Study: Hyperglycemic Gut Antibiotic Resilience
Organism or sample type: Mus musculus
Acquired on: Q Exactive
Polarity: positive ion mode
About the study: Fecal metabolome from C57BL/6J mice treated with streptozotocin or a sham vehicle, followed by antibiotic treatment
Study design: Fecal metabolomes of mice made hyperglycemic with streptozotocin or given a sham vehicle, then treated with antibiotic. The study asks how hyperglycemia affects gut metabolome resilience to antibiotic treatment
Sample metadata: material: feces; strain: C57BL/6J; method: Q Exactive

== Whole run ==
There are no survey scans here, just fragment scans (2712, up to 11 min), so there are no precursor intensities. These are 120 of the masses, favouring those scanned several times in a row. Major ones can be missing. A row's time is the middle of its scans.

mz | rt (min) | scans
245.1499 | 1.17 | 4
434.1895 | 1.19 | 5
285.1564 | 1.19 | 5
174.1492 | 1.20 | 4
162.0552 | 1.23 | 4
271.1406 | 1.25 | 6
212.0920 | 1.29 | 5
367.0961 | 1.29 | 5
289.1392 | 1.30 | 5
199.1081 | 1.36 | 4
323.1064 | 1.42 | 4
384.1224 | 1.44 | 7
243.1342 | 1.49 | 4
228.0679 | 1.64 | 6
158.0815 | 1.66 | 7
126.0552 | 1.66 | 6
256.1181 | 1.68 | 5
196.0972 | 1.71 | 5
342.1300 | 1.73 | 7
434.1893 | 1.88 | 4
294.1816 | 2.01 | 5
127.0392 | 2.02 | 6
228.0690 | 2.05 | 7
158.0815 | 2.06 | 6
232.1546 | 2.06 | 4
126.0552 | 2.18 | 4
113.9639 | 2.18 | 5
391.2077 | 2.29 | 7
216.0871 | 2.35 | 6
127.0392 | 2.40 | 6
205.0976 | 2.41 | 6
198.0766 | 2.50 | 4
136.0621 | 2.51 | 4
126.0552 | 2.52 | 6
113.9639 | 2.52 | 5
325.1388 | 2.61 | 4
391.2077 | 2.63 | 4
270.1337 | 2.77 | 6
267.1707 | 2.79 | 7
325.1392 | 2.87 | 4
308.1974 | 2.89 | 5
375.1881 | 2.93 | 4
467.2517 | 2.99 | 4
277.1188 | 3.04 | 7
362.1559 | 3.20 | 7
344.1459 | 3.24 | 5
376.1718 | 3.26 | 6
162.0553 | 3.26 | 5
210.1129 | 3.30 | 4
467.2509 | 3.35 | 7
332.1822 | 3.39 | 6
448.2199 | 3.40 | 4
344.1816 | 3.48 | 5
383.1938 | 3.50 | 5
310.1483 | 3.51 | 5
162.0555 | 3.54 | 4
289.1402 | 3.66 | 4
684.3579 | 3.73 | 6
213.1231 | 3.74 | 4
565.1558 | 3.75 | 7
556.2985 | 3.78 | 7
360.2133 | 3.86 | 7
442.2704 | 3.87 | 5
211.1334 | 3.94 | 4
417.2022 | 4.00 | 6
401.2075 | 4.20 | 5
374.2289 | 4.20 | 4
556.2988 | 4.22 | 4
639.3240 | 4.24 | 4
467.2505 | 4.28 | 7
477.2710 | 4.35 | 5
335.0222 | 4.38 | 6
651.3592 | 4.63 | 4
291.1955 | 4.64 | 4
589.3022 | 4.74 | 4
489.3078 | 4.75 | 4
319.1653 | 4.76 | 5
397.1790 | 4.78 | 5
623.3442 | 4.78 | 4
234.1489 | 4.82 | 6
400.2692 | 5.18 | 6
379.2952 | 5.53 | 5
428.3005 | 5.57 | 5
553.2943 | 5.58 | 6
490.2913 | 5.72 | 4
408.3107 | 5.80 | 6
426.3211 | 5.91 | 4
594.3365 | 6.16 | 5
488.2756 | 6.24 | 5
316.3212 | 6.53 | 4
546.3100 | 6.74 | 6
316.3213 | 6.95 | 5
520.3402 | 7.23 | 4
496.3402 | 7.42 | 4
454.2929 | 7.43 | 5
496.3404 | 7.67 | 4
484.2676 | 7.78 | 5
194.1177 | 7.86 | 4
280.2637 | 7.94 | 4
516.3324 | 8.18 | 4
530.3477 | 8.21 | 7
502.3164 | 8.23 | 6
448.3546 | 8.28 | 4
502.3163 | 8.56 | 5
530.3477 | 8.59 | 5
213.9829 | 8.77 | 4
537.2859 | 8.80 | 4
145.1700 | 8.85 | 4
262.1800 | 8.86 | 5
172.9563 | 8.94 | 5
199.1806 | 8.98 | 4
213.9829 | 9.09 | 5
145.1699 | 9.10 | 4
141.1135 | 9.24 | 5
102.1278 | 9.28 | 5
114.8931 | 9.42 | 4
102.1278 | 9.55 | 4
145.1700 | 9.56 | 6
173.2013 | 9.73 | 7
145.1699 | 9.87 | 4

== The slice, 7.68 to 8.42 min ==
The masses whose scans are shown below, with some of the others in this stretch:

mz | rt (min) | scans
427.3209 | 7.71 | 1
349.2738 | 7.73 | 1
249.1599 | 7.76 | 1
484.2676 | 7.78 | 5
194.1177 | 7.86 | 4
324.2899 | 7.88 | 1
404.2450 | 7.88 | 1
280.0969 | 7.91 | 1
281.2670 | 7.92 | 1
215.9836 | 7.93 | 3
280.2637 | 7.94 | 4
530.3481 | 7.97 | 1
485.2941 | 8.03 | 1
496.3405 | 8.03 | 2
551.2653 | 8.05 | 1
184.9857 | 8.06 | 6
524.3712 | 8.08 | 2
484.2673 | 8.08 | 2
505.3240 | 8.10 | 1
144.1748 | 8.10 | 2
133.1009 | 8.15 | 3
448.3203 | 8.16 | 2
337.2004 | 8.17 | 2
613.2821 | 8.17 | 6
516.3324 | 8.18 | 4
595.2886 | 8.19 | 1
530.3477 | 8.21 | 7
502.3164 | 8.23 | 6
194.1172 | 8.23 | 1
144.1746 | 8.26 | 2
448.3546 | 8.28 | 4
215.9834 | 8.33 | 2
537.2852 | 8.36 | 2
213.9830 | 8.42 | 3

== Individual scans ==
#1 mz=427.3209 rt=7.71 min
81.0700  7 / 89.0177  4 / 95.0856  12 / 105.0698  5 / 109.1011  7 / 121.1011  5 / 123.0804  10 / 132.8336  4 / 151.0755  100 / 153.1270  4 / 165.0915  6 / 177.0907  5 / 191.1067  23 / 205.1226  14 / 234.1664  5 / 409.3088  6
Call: Composition C28H43O3+; not identified further. Likely class: Prenol lipids.
Peaks: 409.3088: C28H41O2+ (H2O lost); 205.1226: C13H17O2+; 191.1067: C12H15O2+; 177.0907: C11H13O2+; 165.0915: C10H13O2+; 153.1270: C10H17O+; 151.0755: C9H11O2+; 123.0804: C8H11O+; 121.1011: C9H13+; 109.1011: C8H13+; 105.0698: C8H9+; 95.0856: C7H11+; 81.0700: C6H9+

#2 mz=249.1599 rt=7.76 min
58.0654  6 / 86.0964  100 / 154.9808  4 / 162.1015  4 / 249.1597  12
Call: Composition C14H21N2O2+; not identified further.
Ranked candidates for C14H20N2O2 [M+H]+: N-(4-acetylphenyl)-2-(diethylamino)acetamide, CCN(CC)CC(=O)Nc1ccc(C(C)=O)cc1: 0.14; not listed: 0.86
Peaks: 249.1597: precursor; 86.0964: C5H12N+ (C9H9NO2 lost); 58.0654: C3H8N+ (C11H13NO2 lost)

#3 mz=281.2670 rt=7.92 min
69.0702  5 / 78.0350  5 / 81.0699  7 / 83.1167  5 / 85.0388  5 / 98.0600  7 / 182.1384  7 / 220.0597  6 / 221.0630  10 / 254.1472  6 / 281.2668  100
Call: Tentative composition C18H34NO+. What was isolated is the M+1 isotope of that ion.

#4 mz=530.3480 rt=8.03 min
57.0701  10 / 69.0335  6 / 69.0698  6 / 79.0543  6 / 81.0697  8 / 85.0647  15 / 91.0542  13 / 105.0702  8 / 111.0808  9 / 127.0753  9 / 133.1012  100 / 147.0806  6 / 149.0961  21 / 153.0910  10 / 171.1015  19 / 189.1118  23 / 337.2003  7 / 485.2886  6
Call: Ion C31H48NO6+, likely [M+NH4]+ of C31H44O6; structure open. Likely class: Benzene and substituted derivatives.
Peaks: 485.2886: C29H41O6+ (C2H7N lost); 337.2003: C19H29O5+ (C12H19NO lost); 189.1118: C9H17O4+; 171.1015: C9H15O3+; 153.0910: C9H13O2+; 149.0961: C10H13O+; 147.0806: C10H11O+; 133.1012: C10H13+; 127.0753: C7H11O2+; 111.0808: C7H11O+; 105.0702: C8H9+; 91.0542: C7H7+; 85.0647: C5H9O+; 81.0697: C6H9+; 79.0543: C6H7+; 69.0698: C5H9+; 69.0335: C4H5O+; 57.0701: C4H9+

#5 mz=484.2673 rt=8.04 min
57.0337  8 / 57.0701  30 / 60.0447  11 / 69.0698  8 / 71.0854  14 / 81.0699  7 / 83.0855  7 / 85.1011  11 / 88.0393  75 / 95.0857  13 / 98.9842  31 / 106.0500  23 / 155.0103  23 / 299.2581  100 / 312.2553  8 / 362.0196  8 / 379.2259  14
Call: A weak lead: LPS 15:0, C21H42NO9P, [M+H]+.
Peaks: 379.2259: C18H36O6P+ (C3H7NO3 lost); 299.2581: C18H35O3+ (C3H8NO6P lost); 155.0103: C3H8O5P+; 106.0500: C3H8NO3+; 98.9842: H4O4P+; 95.0857: C7H11+; 88.0393: C3H6NO2+; 85.1011: C6H13+; 83.0855: C6H11+; 81.0699: C6H9+; 71.0854: C5H11+; 69.0698: C5H9+; 60.0447: C2H6NO+; 57.0701: C4H9+; 57.0337: C3H5O+

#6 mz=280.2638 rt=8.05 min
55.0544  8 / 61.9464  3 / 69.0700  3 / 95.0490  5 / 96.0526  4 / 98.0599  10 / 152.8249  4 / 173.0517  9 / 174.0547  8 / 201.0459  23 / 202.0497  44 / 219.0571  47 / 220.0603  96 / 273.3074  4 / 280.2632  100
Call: Tentative composition C18H34NO+. This scan alone may not settle the call.

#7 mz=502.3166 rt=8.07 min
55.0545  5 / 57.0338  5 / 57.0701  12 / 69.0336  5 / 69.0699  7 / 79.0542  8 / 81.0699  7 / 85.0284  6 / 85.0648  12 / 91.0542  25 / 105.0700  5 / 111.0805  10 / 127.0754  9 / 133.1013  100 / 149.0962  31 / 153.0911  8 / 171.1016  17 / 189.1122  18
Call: [M+NH4]+ of C29H40O6, probably CCCc1ccc(C2OC(C(O)CO)C3OC(c4ccc(CCC)cc4)OC(CCC)C3O2)cc1. Likely class: Benzene and substituted derivatives.
Ranked candidates for C29H40O6 [M+NH4]+: CCCc1ccc(C2OC(C(O)CO)C3OC(c4ccc(CCC)cc4)OC(CCC)C3O2)cc1: 0.80; not listed: 0.20
Peaks: 189.1122: C9H17O4+; 171.1016: C9H15O3+; 153.0911: C9H13O2+; 149.0962: C10H13O+; 133.1013: C10H13+; 127.0754: C7H11O2+; 111.0805: C7H11O+; 105.0700: C8H9+; 91.0542: C7H7+ benzyl/tropylium; 85.0648: C5H9O+; 85.0284: C4H5O2+; 81.0699: C6H9+; 79.0542: C6H7+; 69.0699: C5H9+; 69.0336: C4H5O+; 57.0701: C4H9+; 57.0338: C3H5O+; 55.0545: C4H7+

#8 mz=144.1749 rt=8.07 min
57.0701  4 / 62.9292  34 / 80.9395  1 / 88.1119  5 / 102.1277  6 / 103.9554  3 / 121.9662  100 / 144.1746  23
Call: Tentative composition C9H22N+. Much of the strong signal is not assigned to this ion.

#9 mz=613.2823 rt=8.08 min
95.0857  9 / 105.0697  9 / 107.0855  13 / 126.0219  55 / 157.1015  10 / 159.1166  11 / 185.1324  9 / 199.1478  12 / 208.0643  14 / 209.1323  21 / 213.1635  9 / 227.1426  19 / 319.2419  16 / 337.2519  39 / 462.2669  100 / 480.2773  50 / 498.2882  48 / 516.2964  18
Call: Composition C26H49N2O10S2+; not identified further.

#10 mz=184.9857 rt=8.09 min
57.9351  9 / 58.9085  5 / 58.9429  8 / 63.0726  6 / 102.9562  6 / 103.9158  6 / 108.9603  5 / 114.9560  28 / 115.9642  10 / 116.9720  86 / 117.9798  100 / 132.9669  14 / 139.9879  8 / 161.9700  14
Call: Reads as inorganic or metal-containing ion.

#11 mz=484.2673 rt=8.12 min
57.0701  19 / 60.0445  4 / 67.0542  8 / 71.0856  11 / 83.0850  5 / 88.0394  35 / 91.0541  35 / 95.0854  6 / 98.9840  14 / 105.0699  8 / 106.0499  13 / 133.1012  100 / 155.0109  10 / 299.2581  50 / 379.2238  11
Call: A weak lead: LPS 15:0, C21H42NO9P, [M+H]+. This scan alone may not settle the call.
Peaks: 379.2238: C18H36O6P+ (C3H7NO3 lost); 299.2581: C18H35O3+ (C3H8NO6P lost); 155.0109: C3H8O5P+; 133.1012: C10H13+; 106.0499: C3H8NO3+; 105.0699: C8H9+; 98.9840: H4O4P+; 95.0854: C7H11+; 91.0541: C7H7+; 88.0394: C3H6NO2+; 83.0850: C6H11+; 71.0856: C5H11+; 67.0542: C5H7+; 60.0445: C2H6NO+; 57.0701: C4H9+

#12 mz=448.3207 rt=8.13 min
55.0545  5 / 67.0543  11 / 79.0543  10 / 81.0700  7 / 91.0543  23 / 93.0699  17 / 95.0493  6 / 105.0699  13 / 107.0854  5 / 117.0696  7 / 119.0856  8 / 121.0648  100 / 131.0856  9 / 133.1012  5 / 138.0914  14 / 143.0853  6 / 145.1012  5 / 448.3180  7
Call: Tentative composition C28H43NNaO2+.
Peaks: 448.3180: precursor; 145.1012: C11H13+; 143.0853: C11H11+; 138.0914: C8H12NO+; 133.1012: C10H13+; 131.0856: C10H11+; 121.0648: C8H9O+; 119.0856: C9H11+; 117.0696: C9H9+; 107.0854: C8H11+; 105.0699: C8H9+; 95.0493: C6H7O+; 93.0699: C7H9+; 91.0543: C7H7+; 81.0700: C6H9+; 79.0543: C6H7+; 67.0543: C5H7+; 55.0545: C4H7+

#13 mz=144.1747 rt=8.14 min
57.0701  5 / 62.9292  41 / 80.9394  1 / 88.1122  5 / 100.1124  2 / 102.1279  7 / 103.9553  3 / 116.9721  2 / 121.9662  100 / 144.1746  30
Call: Tentative composition C9H22N+. Much of the strong signal is not assigned to this ion.

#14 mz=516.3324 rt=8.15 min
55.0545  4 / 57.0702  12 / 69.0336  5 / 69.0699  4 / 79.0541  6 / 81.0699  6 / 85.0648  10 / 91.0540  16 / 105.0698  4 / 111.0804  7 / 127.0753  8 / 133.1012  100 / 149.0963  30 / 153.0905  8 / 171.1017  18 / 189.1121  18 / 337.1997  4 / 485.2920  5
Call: Ion C30H46NO6+, likely [M+NH4]+ of C30H42O6; structure open.
Peaks: 337.1997: C19H29O5+ (C11H17NO lost); 189.1121: C9H17O4+; 171.1017: C9H15O3+; 153.0905: C9H13O2+; 149.0963: C10H13O+; 133.1012: C10H13+; 127.0753: C7H11O2+; 111.0804: C7H11O+; 91.0540: C7H7+; 85.0648: C5H9O+; 81.0699: C6H9+; 79.0541: C6H7+; 69.0699: C5H9+; 69.0336: C4H5O+; 57.0702: C4H9+; 55.0545: C4H7+

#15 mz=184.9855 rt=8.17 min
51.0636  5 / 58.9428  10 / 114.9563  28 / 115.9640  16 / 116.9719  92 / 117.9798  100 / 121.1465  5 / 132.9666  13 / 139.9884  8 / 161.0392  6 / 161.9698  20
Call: Reads as inorganic or metal-containing ion.

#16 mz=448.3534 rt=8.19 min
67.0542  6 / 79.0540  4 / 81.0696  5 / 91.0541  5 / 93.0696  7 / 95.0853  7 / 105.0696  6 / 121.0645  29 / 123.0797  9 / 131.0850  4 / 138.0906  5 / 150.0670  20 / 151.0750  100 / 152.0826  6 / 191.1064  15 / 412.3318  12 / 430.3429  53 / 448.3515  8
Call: C26H46N3O3+ fits the precursor's mass; [M+H]+ of C26H45N3O3. Structure not assigned.
Peaks: 448.3515: precursor; 430.3429: C26H44N3O2+ (H2O lost); 412.3318: C26H42N3O+ (2 H2O lost); 191.1064: C12H15O2+; 152.0826: C7H10N3O+; 151.0750: C9H11O2+; 150.0670: C7H8N3O+; 138.0906: C8H12NO+; 131.0850: C10H11+; 123.0797: C8H11O+; 121.0645: C8H9O+; 105.0696: C8H9+; 95.0853: C7H11+; 93.0696: C7H9+; 91.0541: C7H7+; 81.0696: C6H9+; 79.0540: C6H7+; 67.0542: C5H7+

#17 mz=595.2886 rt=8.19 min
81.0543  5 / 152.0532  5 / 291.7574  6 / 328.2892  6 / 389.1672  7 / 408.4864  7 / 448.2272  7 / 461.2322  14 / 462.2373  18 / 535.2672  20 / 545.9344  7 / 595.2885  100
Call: Tentative composition C32H44NaO9+.
Peaks: 595.2885: precursor; 535.2672: C30H40NaO7+ (C2H4O2 lost); 462.2373: C27H35NaO5+•; 461.2322: C29H33O5+

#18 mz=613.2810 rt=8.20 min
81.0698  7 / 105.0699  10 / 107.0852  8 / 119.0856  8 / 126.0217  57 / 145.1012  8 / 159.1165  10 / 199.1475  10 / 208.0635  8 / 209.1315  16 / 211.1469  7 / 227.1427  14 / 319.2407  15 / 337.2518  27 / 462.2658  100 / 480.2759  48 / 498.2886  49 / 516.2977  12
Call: [M+NH4]+ of C26H45NO10S2; a weak lead is 3-Sulfocholyltaurine, CC(CCC(=O)NCCS(=O)(=O)O)C1CCC2C3C(O)CC4CC(OS(=O)(=O)O)CCC4(C)C3CC(O)C12C or something close to it. Likely class: Steroids and steroid derivatives.
Ranked candidates for C26H45NO10S2 [M+NH4]+: 3-Sulfocholyltaurine, CC(CCC(=O)NCCS(=O)(=O)O)C1CCC2C3C(O)CC4CC(OS(=O)(=O)O)CCC4(C)C3CC(O)C12C: 0.26; CC(CCC(=O)NCCS(=O)(=O)O)C1CCC2C3C(OS(=O)(=O)O)CC4CC(O)CCC4(C)C3CC(O)C12C: 0.16; not listed: 0.58
Peaks: 516.2977: C26H46NO7S+ (H3NO3S lost); 227.1427: C16H19O+; 208.0635: C7H14NO4S+; 199.1475: C15H19+; 159.1165: C12H15+; 145.1012: C11H13+; 126.0217: C2H8NO3S+; 119.0856: C9H11+; 107.0852: C8H11+; 105.0699: C8H9+; 81.0698: C6H9+

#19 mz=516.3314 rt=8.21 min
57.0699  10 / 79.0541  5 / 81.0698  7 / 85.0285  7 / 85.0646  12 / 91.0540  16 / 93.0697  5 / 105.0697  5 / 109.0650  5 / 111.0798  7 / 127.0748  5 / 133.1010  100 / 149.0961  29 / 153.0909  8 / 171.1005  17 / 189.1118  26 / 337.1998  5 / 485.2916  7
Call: Ion C30H46NO6+, likely [M+NH4]+ of C30H42O6; structure open.
Peaks: 485.2916: C29H41O6+ (CH5N lost); 337.1998: C19H29O5+ (C11H17NO lost); 189.1118: C9H17O4+; 153.0909: C9H13O2+; 149.0961: C10H13O+; 133.1010: C10H13+; 127.0748: C7H11O2+; 111.0798: C7H11O+; 109.0650: C7H9O+; 105.0697: C8H9+; 93.0697: C7H9+; 91.0540: C7H7+; 85.0646: C5H9O+; 85.0285: C4H5O2+; 81.0698: C6H9+; 79.0541: C6H7+; 57.0699: C4H9+

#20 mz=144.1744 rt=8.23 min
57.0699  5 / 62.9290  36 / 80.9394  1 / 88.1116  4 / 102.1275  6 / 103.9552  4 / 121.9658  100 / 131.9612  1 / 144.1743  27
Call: Tentative composition C9H22N+. Much of the strong signal is not assigned to this ion.

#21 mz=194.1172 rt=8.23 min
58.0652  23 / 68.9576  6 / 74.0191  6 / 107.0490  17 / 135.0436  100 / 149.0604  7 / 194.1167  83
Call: [M]+ of C11H16NO2; best candidate, uncertain: (4-carboxyphenyl)methyl-trimethylazanium, C[N+](C)(C)Cc1ccc(C(=O)O)cc1.
Ranked candidates for C11H16NO2 [M]+: (4-carboxyphenyl)methyl-trimethylazanium, C[N+](C)(C)Cc1ccc(C(=O)O)cc1: 0.57; (3-carboxyphenyl)methyl-trimethylazanium, C[N+](C)(C)Cc1cccc(C(=O)O)c1: 0.06; not listed: 0.37
Peaks: 194.1167: precursor; 149.0604: C9H9O2+ (C2H7N lost); 135.0436: C8H7O2+ (C3H9N lost); 107.0490: C7H7O+ (C4H9NO lost); 58.0652: C3H8N+ (C8H8O2 lost)

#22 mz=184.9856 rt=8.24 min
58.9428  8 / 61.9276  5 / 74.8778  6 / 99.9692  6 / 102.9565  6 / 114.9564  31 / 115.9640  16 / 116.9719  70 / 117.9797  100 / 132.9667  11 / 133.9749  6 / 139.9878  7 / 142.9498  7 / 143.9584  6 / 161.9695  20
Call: Reads as inorganic or metal-containing ion.

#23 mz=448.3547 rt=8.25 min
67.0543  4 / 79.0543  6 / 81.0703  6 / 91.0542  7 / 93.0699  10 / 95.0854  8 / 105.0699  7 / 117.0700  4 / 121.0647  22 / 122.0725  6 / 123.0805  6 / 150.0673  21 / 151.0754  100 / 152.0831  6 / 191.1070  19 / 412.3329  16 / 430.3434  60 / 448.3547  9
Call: Candidate ion formulas, none certain: C26H46N3O3+, score 0.78. Top candidate: [M+H]+ of C26H45N3O3. If C26H46N3O3+: assigned product ions: 430.3434 C26H44N3O2+, 412.3329 C26H42N3O+, 191.1070 C12H15O2+, 151.0754 C9H11O2+, 123.0805 C8H11O+, 121.0647 C8H9O+, 117.0700 C9H9+, 105.0699 C8H9+, 95.0854 C7H11+, 93.0699 C7H9+, 91.0542 C7H7+, 81.0703 C6H9+, 79.0543 C6H7+. Losses from the precursor: H2O to 430.3434, 2 H2O to 412.3329.

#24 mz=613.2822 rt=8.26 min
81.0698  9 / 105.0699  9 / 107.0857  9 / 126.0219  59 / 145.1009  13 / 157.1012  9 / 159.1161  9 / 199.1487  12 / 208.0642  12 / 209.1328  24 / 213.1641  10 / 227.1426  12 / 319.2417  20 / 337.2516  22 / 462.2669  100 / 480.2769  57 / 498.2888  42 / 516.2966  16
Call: Composition C26H49N2O10S2+; not identified further. Likely class: Steroids and steroid derivatives.
Peaks: 227.1426: C16H19O+; 213.1641: C16H21+; 209.1328: C16H17+; 208.0642: C7H14NO4S+; 199.1487: C15H19+; 159.1161: C12H15+; 157.1012: C12H13+; 145.1009: C11H13+; 126.0219: C2H8NO3S+; 107.0857: C8H11+; 105.0699: C8H9+; 81.0698: C6H9+

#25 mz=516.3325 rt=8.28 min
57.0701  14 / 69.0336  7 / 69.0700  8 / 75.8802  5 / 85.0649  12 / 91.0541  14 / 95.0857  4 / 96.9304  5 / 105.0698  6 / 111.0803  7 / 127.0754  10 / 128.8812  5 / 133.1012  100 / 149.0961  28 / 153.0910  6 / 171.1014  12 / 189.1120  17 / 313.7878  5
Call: Ion C30H46NO6+, likely [M+NH4]+ of C30H42O6; structure open.
Peaks: 189.1120: C9H17O4+; 171.1014: C9H15O3+; 153.0910: C9H13O2+; 149.0961: C10H13O+; 133.1012: C10H13+; 127.0754: C7H11O2+; 111.0803: C7H11O+; 105.0698: C8H9+; 95.0857: C7H11+; 91.0541: C7H7+; 85.0649: C5H9O+; 69.0700: C5H9+; 69.0336: C4H5O+; 57.0701: C4H9+

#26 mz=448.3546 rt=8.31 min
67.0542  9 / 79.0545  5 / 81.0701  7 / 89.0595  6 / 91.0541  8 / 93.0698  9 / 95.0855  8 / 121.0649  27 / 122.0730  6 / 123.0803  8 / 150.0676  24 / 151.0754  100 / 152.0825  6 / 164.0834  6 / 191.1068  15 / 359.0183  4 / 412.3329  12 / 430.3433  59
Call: Candidate ion formulas, none certain: C26H46N3O3+, score 0.78. Top candidate: [M+H]+ of C26H45N3O3. If C26H46N3O3+: fragments: 430.3433 C26H44N3O2+, 412.3329 C26H42N3O+, 191.1068 C12H15O2+, 152.0825 C7H10N3O+, 151.0754 C9H11O2+, 123.0803 C8H11O+, 121.0649 C8H9O+, 95.0855 C7H11+, 93.0698 C7H9+, 91.0541 C7H7+, 81.0701 C6H9+, 79.0545 C6H7+, 67.0542 C5H7+. Losses from the precursor: H2O to 430.3433, 2 H2O to 412.3329.

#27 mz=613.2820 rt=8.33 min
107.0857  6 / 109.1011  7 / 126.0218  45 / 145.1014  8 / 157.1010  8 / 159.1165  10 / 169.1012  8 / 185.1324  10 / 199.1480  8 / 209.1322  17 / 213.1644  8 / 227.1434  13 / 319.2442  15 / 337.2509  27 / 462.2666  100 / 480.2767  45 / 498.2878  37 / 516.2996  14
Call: Composition C26H49N2O10S2+; not identified further. Likely class: Steroids and steroid derivatives.
Peaks: 516.2996: C26H46NO7S+ (H3NO3S lost); 337.2509: C16H37N2O3S+; 319.2442: C21H35S+; 227.1434: C16H19O+; 213.1644: C16H21+; 199.1480: C15H19+; 185.1324: C14H17+; 169.1012: C13H13+; 159.1165: C12H15+; 157.1010: C12H13+; 145.1014: C11H13+; 126.0218: C2H8NO3S+; 109.1011: C8H13+; 107.0857: C8H11+

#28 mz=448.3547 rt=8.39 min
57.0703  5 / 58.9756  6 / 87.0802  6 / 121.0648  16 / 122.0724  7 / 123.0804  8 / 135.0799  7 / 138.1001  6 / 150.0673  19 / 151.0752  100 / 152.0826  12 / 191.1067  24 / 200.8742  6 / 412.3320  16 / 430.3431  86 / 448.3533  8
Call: Candidate ion formulas, none certain: C26H46N3O3+, score 0.73. Top candidate: [M+H]+ of C26H45N3O3. If C26H46N3O3+: assigned ions: 430.3431 C26H44N3O2+, 412.3320 C26H42N3O+, 191.1067 C12H15O2+, 152.0826 C7H10N3O+, 151.0752 C9H11O2+, 135.0799 C9H11O+, 123.0804 C8H11O+, 121.0648 C8H9O+, 87.0802 C5H11O+, 57.0703 C4H9+. Losses from the precursor: H2O to 430.3431, 2 H2O to 412.3320.

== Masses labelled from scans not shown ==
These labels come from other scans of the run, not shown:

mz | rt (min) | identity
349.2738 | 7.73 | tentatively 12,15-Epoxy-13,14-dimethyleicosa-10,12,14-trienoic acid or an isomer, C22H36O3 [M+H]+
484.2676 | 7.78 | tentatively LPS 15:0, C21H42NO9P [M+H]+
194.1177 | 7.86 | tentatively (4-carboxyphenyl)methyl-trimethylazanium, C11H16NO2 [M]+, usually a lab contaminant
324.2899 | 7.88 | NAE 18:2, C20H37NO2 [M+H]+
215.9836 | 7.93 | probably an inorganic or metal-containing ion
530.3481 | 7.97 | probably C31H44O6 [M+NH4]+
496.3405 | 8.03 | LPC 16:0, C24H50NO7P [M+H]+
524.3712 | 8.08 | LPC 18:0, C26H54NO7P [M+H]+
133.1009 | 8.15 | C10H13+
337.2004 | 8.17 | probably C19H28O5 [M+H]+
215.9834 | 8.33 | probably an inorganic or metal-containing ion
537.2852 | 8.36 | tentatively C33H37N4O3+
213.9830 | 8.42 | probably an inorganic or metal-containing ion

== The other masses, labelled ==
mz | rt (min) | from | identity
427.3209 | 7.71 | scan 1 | C28H43O3+
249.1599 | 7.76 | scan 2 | C14H21N2O2+
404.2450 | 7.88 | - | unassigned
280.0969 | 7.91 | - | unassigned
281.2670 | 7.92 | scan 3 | perhaps an isotope peak of C18H34NO+
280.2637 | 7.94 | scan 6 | tentatively C18H34NO+
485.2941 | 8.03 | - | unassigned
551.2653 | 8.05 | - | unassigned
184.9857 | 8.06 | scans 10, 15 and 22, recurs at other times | probably an inorganic or metal-containing ion (perhaps background, or a peak's tail)
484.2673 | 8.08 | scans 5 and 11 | tentatively LPS 15:0, C21H42NO9P [M+H]+
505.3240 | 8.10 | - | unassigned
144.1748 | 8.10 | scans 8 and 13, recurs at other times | tentatively C9H22N+ (the spectrum may be mixed) (perhaps background, or a peak's tail)
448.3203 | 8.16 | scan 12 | tentatively C28H43NNaO2+
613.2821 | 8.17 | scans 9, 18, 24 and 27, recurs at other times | tentatively 3-Sulfocholyltaurine or an isomer, C26H45NO10S2 [M+NH4]+ (perhaps background, or a peak's tail)
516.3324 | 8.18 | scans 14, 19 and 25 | probably C30H42O6 [M+NH4]+
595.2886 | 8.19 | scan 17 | tentatively C32H44NaO9+
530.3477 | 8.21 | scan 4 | probably C31H44O6 [M+NH4]+
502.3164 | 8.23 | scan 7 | likely CCCc1ccc(C2OC(C(O)CO)C3OC(c4ccc(CCC)cc4)OC(CCC)C3O2)cc1, C29H40O6 [M+NH4]+
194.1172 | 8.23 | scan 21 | tentatively (4-carboxyphenyl)methyl-trimethylazanium, C11H16NO2 [M]+, usually a lab contaminant
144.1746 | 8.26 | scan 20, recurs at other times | tentatively C9H22N+ (the spectrum may be mixed) (perhaps background, or a peak's tail)
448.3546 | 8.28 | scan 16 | probably C26H45N3O3 [M+H]+